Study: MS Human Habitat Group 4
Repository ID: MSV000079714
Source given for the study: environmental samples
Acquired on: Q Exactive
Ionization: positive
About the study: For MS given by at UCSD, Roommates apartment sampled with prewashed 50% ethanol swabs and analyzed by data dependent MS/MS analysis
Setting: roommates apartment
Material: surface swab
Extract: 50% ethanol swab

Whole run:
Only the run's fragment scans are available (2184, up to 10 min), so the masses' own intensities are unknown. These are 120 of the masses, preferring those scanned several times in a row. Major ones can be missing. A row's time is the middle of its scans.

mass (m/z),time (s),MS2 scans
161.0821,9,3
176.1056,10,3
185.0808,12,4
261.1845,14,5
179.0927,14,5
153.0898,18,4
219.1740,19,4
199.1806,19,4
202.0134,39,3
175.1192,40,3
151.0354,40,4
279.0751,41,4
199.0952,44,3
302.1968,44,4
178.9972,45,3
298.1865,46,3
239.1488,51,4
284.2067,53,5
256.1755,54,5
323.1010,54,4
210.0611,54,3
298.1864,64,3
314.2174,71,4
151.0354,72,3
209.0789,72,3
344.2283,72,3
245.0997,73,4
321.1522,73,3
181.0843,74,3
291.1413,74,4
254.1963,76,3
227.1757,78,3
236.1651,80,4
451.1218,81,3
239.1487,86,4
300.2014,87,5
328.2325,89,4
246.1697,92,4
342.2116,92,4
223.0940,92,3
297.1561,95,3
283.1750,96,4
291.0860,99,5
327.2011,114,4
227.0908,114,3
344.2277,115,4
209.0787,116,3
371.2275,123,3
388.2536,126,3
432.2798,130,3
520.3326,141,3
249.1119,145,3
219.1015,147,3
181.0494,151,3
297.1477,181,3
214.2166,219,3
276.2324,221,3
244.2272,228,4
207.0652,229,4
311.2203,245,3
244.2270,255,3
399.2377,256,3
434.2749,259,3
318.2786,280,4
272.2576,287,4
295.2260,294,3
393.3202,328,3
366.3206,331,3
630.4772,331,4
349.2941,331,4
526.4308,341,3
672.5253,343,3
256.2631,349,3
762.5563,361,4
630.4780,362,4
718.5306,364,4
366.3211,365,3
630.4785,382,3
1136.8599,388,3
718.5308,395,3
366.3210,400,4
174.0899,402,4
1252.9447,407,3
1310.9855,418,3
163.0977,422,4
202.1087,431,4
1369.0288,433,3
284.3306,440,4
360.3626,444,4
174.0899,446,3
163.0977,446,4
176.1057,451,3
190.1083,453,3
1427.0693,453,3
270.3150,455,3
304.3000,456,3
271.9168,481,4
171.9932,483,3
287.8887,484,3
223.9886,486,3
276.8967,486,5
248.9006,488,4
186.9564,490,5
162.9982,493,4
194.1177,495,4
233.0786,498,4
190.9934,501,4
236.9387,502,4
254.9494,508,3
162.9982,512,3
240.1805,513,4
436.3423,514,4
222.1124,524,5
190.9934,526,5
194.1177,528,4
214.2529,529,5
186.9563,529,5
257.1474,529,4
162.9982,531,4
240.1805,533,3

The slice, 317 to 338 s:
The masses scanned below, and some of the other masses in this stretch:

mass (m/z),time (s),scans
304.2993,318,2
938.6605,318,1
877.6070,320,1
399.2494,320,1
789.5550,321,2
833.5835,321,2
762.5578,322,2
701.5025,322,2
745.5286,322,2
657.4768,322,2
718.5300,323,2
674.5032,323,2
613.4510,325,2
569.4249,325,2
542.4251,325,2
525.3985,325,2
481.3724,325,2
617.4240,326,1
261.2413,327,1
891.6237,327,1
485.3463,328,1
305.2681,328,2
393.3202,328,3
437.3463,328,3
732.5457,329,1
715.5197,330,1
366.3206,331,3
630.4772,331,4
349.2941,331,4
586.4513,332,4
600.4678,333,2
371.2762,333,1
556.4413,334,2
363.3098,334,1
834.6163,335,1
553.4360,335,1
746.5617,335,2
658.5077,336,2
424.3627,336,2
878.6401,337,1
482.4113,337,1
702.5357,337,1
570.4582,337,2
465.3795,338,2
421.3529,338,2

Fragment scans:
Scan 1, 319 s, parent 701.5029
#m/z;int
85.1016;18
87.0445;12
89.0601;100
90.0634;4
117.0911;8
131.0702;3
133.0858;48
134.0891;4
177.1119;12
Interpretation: Composition C35H73O13+; not identified further. Estimated probability 0.99. Likely class: Organooxygen compounds.
Peaks: 85.1016 C6H13+; 87.0445 C4H7O2+; 89.0601 C4H9O2+; 117.0911 C6H13O2+; 177.1119 C8H17O4+

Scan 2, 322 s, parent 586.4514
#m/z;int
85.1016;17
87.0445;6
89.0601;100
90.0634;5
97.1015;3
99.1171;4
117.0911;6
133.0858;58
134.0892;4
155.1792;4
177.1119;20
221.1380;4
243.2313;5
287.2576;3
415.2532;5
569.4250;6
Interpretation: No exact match. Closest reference: Polidocanol, CCCCCCCCCCCCOCCOCCOCCOCCOCCOCCOCCOCCOCCO ([M+NH4]+ 600.4681), shifted by -14.0157 (-CH2). Formula C29H60O10, [M+NH4]+. Probably one CH2 fewer (demethylated form or lower homolog); the site is not known. Treat the relationship as a lead only.
Peaks: 85.1016 C6H13+; 87.0445 C4H7O2+; 89.0601 C4H9O2+; 97.1015 C7H13+; 99.1171 C7H15+; 117.0911 C6H13O2+; 155.1792 C11H23+; 177.1119 C8H17O4+; 221.1380 C10H21O5+; 243.2313 C15H31O2+; 287.2576 C17H35O3+; 415.2532 C18H39O10+; 569.4250 C29H61O10+ (loss of NH3)

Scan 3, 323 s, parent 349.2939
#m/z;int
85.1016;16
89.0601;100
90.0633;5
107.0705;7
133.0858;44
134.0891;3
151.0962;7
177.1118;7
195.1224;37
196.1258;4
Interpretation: Composition C19H41O5+; not identified further. Estimated probability 1.00. Likely class: Organooxygen compounds.
Peaks: 85.1016 C6H13+; 107.0705 C4H11O3+; 151.0962 C6H15O4+; 195.1224 C8H19O5+

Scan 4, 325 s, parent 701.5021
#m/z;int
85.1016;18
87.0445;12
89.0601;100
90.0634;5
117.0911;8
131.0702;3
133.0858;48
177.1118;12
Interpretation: Composition C35H73O13+; not identified further. Estimated probability 0.99. Likely class: Organooxygen compounds.
Peaks: 85.1016 C6H13+; 87.0445 C4H7O2+; 89.0601 C4H9O2+; 117.0911 C6H13O2+; 177.1118 C8H17O4+

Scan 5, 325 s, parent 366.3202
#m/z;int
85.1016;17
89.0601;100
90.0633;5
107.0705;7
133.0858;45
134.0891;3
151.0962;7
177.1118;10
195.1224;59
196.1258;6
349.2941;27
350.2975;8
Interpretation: Likely formula C19H40O5 ([M+NH4]+, ion C19H44NO5+). Estimated probability 0.99. Likely class: Organooxygen compounds.
Peaks: 85.1016 C6H13+; 107.0705 C4H11O3+; 151.0962 C6H15O4+; 195.1224 C8H19O5+; 349.2941 C19H41O5+ (loss of NH3)
Ranked candidates for C19H40O5 [M+NH4]+: 0.49 2-[2-[2-(2-undecoxyethoxy)ethoxy]ethoxy]ethanol, CCCCCCCCCCCOCCOCCOCCOCCO; 0.51 something else

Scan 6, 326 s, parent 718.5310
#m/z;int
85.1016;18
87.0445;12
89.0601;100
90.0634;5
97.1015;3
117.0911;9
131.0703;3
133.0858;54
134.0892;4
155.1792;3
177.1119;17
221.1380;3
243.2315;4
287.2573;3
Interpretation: Likely formula C35H72O13 ([M+NH4]+, ion C35H76NO13+). Estimated probability 0.97.
Peaks: 85.1016 C6H13+; 87.0445 C4H7O2+; 89.0601 C4H9O2+; 117.0911 C6H13O2+; 177.1119 C8H17O4+; 243.2315 C15H31O2+
Ranked candidates for C35H72O13 [M+NH4]+: 0.48 CCCCCCCCCCCOCCOCCOCCOCCOCCOCCOCCOCCOCCOCCOCCOCCO; 0.52 something else

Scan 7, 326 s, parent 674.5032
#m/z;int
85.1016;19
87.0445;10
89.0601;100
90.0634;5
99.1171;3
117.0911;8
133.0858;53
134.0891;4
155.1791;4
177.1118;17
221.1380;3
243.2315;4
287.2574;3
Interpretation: Likely formula C33H68O12 ([M+NH4]+, ion C33H72NO12+). Estimated probability 0.99.
Peaks: 85.1016 C6H13+; 87.0445 C4H7O2+; 89.0601 C4H9O2+; 117.0911 C6H13O2+; 177.1118 C8H17O4+; 243.2315 C15H31O2+
Ranked candidates for C33H68O12 [M+NH4]+: 0.55 CCCCCCCCCCCOCCOCCOCCOCCOCCOCCOCCOCCOCCOCCOCCO; 0.45 something else

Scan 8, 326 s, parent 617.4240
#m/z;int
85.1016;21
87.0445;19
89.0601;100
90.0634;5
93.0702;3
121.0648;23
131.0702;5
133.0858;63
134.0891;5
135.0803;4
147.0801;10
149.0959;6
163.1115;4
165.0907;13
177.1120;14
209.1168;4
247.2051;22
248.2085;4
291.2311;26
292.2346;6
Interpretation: [M+H]+ of C33H60O10: Nonoxynol-9, CCCCCCCCCc1ccc(OCCOCCOCCOCCOCCOCCOCCOCCOCCO)cc1, or an isomer much like it. Estimated probability 0.91.
Peaks: 85.1016 C6H13+; 87.0445 C4H7O2+; 89.0601 C4H9O2+; 121.0648 C8H9O+; 131.0702 C6H11O3+; 135.0803 C9H11O+; 147.0801 C10H11O+; 149.0959 C10H13O+; 165.0907 C10H13O2+; 177.1120 C8H17O4+; 209.1168 C12H17O3+; 247.2051 C17H27O+; 291.2311 C19H31O2+
Ranked candidates for C33H60O10 [M+H]+: 0.38 Nonoxynol-9, CCCCCCCCCc1ccc(OCCOCCOCCOCCOCCOCCOCCOCCOCCO)cc1; 0.13 CCC(C)CC(C)(CC)c1ccc(OCCOCCOCCOCCOCCOCCOCCOCCOCCO)cc1; 0.09 CCC(C)CCC(CC)c1ccc(OCCOCCOCCOCCOCCOCCOCCOCCOCCO)cc1; 0.06 CCCCCCC(C)(C)c1ccc(OCCOCCOCCOCCOCCOCCOCCOCCOCCO)cc1; 0.34 something else

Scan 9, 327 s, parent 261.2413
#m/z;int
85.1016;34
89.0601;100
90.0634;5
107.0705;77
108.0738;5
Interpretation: Likely 2-(2-undecoxyethoxy)ethanol, CCCCCCCCCCCOCCOCCO or a close isomer (C15H32O3, [M+H]+). Estimated probability 0.72. Likely class: Organooxygen compounds.
Peaks: 85.1016 C6H13+; 107.0705 C4H11O3+

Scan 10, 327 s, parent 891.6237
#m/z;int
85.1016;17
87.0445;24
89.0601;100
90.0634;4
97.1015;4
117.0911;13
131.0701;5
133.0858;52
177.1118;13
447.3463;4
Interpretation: Ion formula probably C44H91O17+. Another ion of the same compound would help confirm this. Estimated probability 0.75.
Peaks: 85.1016 C6H13+; 87.0445 C4H7O2+; 89.0601 C4H9O2+; 117.0911 C6H13O2+; 131.0701 C6H11O3+; 177.1118 C8H17O4+

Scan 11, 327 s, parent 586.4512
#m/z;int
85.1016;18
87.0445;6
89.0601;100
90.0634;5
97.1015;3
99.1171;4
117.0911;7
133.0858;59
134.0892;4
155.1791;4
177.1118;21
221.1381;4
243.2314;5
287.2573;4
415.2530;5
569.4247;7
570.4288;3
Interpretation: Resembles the [M+NH4]+ spectrum of Polidocanol (CCCCCCCCCCCCOCCOCCOCCOCCOCCOCCOCCOCCOCCO, m/z 600.4681); the precursor differs by -CH2. Ion C29H64NO10+, neutral C29H60O10. Likely change: one CH2 fewer (demethylated form or lower homolog). The link is tentative.
Peaks: 85.1016 C6H13+; 87.0445 C4H7O2+; 89.0601 C4H9O2+; 97.1015 C7H13+; 99.1171 C7H15+; 117.0911 C6H13O2+; 155.1791 C11H23+; 177.1118 C8H17O4+; 221.1381 C10H21O5+; 243.2314 C15H31O2+; 287.2573 C17H35O3+; 415.2530 C18H39O10+; 569.4247 C29H61O10+ (loss of NH3)

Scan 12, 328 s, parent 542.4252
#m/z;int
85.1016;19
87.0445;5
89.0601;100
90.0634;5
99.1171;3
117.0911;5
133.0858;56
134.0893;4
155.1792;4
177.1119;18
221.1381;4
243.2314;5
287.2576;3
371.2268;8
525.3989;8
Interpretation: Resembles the [M+NH4]+ spectrum of Polidocanol (CCCCCCCCCCCCOCCOCCOCCOCCOCCOCCOCCOCCOCCO, m/z 600.4681); the precursor differs by -C3H6O. That gives C27H56O9 ([M+NH4]+). The scaffold is a hypothesis.
Peaks: 85.1016 C6H13+; 87.0445 C4H7O2+; 89.0601 C4H9O2+; 99.1171 C7H15+; 117.0911 C6H13O2+; 155.1792 C11H23+; 177.1119 C8H17O4+; 221.1381 C10H21O5+; 243.2314 C15H31O2+; 371.2268 C16H35O9+; 525.3989 C27H57O9+ (loss of NH3)

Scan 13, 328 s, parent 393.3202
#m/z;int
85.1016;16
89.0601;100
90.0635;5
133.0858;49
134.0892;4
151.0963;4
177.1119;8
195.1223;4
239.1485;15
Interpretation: Composition C21H45O6+; not identified further. Estimated probability 0.99.
Peaks: 85.1016 C6H13+; 239.1485 C10H23O6+

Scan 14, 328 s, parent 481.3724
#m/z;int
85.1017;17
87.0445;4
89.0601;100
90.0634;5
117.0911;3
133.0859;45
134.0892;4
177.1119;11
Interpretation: Composition C25H53O8+; not identified further. Estimated probability 0.98. Likely class: Organooxygen compounds.
Peaks: 85.1017 C6H13+; 87.0445 C4H7O2+; 89.0601 C4H9O2+; 177.1119 C8H17O4+

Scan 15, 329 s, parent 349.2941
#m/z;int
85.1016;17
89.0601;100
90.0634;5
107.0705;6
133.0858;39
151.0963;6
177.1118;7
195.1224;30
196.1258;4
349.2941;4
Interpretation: Comes out with scan 5, and the two masses fit one molecule, C19H40O5, as [M+NH4]+ there and [M+H]+ here. The ion is then C19H41O5+.
Peaks: 85.1016 C6H13+; 107.0705 C4H11O3+; 151.0963 C6H15O4+; 195.1224 C8H19O5+; 349.2941 C19H41O5+ (precursor)

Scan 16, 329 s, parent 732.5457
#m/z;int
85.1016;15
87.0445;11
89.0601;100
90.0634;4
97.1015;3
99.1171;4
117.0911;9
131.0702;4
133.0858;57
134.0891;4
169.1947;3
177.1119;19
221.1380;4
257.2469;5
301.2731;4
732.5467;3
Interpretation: [M+NH4]+ of C36H74O13; a weak lead is CCCCCCCCCCCCOCCOCCOCCOCCOCCOCCOCCOCCOCCOCCOCCOCCO or something close to it. Estimated probability 0.55.
Peaks: 85.1016 C6H13+; 87.0445 C4H7O2+; 89.0601 C4H9O2+; 117.0911 C6H13O2+; 177.1119 C8H17O4+; 257.2469 C16H33O2+; 732.5467 C36H78NO13+ (precursor)

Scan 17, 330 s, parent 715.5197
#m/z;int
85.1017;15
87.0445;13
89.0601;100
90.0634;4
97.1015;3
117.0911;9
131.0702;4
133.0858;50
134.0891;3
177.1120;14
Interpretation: Appears at about the same time as scan 16, and the two masses fit one molecule, C36H74O13, as [M+NH4]+ there and [M+H]+ here. So this ion is probably C36H75O13+.
Peaks: 85.1017 C6H13+; 87.0445 C4H7O2+; 89.0601 C4H9O2+; 117.0911 C6H13O2+; 177.1120 C8H17O4+

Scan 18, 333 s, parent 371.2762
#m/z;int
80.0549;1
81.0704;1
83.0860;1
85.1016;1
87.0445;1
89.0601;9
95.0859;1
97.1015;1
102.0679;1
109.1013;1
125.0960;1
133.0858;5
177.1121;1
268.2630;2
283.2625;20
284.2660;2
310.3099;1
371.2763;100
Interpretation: Comes out with scan 5, and the two masses fit one molecule, C19H40O5, as [M+NH4]+ there and [M+Na]+ here. The ion is then C19H40NaO5+.
Peaks: 81.0704 C6H9+; 83.0860 C6H11+; 85.1016 C6H13+; 87.0445 C4H7O2+; 95.0859 C7H11+; 97.1015 C7H13+; 109.1013 C8H13+; 283.2625 C18H35O2+; 371.2763 C19H40NaO5+ (precursor)

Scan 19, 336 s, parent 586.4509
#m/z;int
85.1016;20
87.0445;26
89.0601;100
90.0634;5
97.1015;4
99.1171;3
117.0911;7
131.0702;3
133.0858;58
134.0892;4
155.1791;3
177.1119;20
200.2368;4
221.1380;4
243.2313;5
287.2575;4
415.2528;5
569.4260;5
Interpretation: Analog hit: Polidocanol | CCCCCCCCCCCCOCCOCCOCCOCCOCCOCCOCCOCCOCCO | [M+NH4]+ | delta -14.0157 | -CH2. Ion C29H64NO10+, neutral C29H60O10. Reads as one CH2 fewer (demethylated form or lower homolog). The link is tentative.
Peaks: 85.1016 C6H13+; 87.0445 C4H7O2+; 89.0601 C4H9O2+; 97.1015 C7H13+; 99.1171 C7H15+; 117.0911 C6H13O2+; 131.0702 C6H11O3+; 155.1791 C11H23+; 177.1119 C8H17O4+; 221.1380 C10H21O5+; 243.2313 C15H31O2+; 287.2575 C17H35O3+; 415.2528 C18H39O10+; 569.4260 C29H61O10+ (loss of NH3)

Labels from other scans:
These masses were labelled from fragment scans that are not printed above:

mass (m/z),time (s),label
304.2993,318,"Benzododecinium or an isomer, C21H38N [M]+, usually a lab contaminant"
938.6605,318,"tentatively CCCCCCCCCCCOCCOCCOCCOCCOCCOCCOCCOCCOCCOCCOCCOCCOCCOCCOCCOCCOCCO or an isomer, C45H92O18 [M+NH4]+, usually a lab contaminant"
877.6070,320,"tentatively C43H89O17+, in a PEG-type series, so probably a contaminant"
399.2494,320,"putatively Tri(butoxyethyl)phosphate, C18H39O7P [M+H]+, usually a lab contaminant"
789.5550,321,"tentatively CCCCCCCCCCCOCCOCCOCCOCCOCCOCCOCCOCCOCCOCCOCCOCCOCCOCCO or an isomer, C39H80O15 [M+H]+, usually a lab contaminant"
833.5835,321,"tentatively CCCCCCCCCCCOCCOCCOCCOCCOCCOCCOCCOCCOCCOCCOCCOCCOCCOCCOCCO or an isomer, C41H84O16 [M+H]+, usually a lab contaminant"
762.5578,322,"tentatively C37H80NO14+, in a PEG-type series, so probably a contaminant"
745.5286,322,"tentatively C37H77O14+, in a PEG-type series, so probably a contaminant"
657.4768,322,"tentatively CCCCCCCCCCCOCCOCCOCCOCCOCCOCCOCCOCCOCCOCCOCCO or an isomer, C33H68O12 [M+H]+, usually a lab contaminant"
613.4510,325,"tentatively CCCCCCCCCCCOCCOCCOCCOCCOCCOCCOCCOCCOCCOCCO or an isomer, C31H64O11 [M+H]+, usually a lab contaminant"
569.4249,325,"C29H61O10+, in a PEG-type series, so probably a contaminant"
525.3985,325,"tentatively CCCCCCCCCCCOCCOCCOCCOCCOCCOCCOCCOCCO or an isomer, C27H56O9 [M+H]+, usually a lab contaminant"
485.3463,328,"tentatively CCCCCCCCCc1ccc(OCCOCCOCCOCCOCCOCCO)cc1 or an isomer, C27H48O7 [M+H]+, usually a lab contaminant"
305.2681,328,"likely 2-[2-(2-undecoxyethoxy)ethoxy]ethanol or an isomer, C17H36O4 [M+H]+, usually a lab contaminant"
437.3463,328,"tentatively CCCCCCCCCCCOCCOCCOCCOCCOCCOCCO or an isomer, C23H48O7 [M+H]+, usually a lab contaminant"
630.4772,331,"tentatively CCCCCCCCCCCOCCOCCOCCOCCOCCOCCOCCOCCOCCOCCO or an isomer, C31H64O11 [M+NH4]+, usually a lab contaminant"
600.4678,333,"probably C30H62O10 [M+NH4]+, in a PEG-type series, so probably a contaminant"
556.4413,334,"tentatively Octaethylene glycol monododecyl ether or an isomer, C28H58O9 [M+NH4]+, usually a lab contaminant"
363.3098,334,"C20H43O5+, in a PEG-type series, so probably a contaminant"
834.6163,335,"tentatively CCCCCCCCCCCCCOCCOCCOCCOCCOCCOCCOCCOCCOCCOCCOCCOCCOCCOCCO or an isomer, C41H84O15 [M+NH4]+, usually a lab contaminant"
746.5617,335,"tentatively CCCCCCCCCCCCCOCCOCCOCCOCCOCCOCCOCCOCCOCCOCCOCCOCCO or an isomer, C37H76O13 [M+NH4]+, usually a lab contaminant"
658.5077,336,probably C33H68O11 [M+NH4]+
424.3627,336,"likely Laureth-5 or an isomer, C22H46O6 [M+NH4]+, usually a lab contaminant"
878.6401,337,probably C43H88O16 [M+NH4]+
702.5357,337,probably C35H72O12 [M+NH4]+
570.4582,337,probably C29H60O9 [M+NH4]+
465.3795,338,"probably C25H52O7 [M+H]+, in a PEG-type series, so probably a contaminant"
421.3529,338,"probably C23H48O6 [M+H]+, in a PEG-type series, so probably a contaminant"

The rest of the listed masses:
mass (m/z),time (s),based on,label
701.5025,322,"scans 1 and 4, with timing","probably [M+H]+ of the molecule that gives 718.5300 (C35H72O13), in a PEG-type series, so probably a contaminant"
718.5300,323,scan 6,"probably C35H72O13 [M+NH4]+, in a PEG-type series, so probably a contaminant"
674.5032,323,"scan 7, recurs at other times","probably C33H68O12 [M+NH4]+ (perhaps background, or a peak's tail)"
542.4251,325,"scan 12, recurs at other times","probably C27H56O9 [M+NH4]+ (perhaps background, or a peak's tail)"
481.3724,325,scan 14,"C25H53O8+, in a PEG-type series, so probably a contaminant"
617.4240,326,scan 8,"Nonoxynol-9 or an isomer, C33H60O10 [M+H]+, usually a lab contaminant"
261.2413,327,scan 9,"likely 2-(2-undecoxyethoxy)ethanol or an isomer, C15H32O3 [M+H]+, usually a lab contaminant"
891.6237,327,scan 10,tentatively C44H91O17+
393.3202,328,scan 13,"C21H45O6+, in a PEG-type series, so probably a contaminant"
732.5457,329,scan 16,"tentatively CCCCCCCCCCCCOCCOCCOCCOCCOCCOCCOCCOCCOCCOCCOCCOCCO or an isomer, C36H74O13 [M+NH4]+, usually a lab contaminant"
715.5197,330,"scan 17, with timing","probably [M+H]+ of the molecule that gives 732.5457 (C36H74O13), usually a lab contaminant"
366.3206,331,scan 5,probably C19H40O5 [M+NH4]+
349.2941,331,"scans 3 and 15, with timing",probably [M+H]+ of the molecule that gives 366.3206 (C19H40O5)
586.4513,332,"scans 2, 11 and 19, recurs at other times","probably C29H60O10 [M+NH4]+ (perhaps background, or a peak's tail)"
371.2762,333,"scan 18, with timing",probably [M+Na]+ of the molecule that gives 366.3206 (C19H40O5)
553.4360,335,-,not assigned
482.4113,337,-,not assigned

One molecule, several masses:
- At 323 s, 2 masses probably come from one molecule, C35H72O13, in a PEG-type series, so probably a contaminant: 718.5300 [M+NH4]+ and 701.5025 [M+H]+.
- At 329 s, 2 masses probably come from one molecule, tentatively CCCCCCCCCCCCOCCOCCOCCOCCOCCOCCOCCOCCOCCOCCOCCOCCO or an isomer (C36H74O13), usually a lab contaminant: 732.5457 [M+NH4]+ and 715.5197 [M+H]+.
- At 331 s, 3 masses probably come from one molecule, C19H40O5: 366.3206 [M+NH4]+, 349.2941 [M+H]+ and 371.2762 [M+Na]+.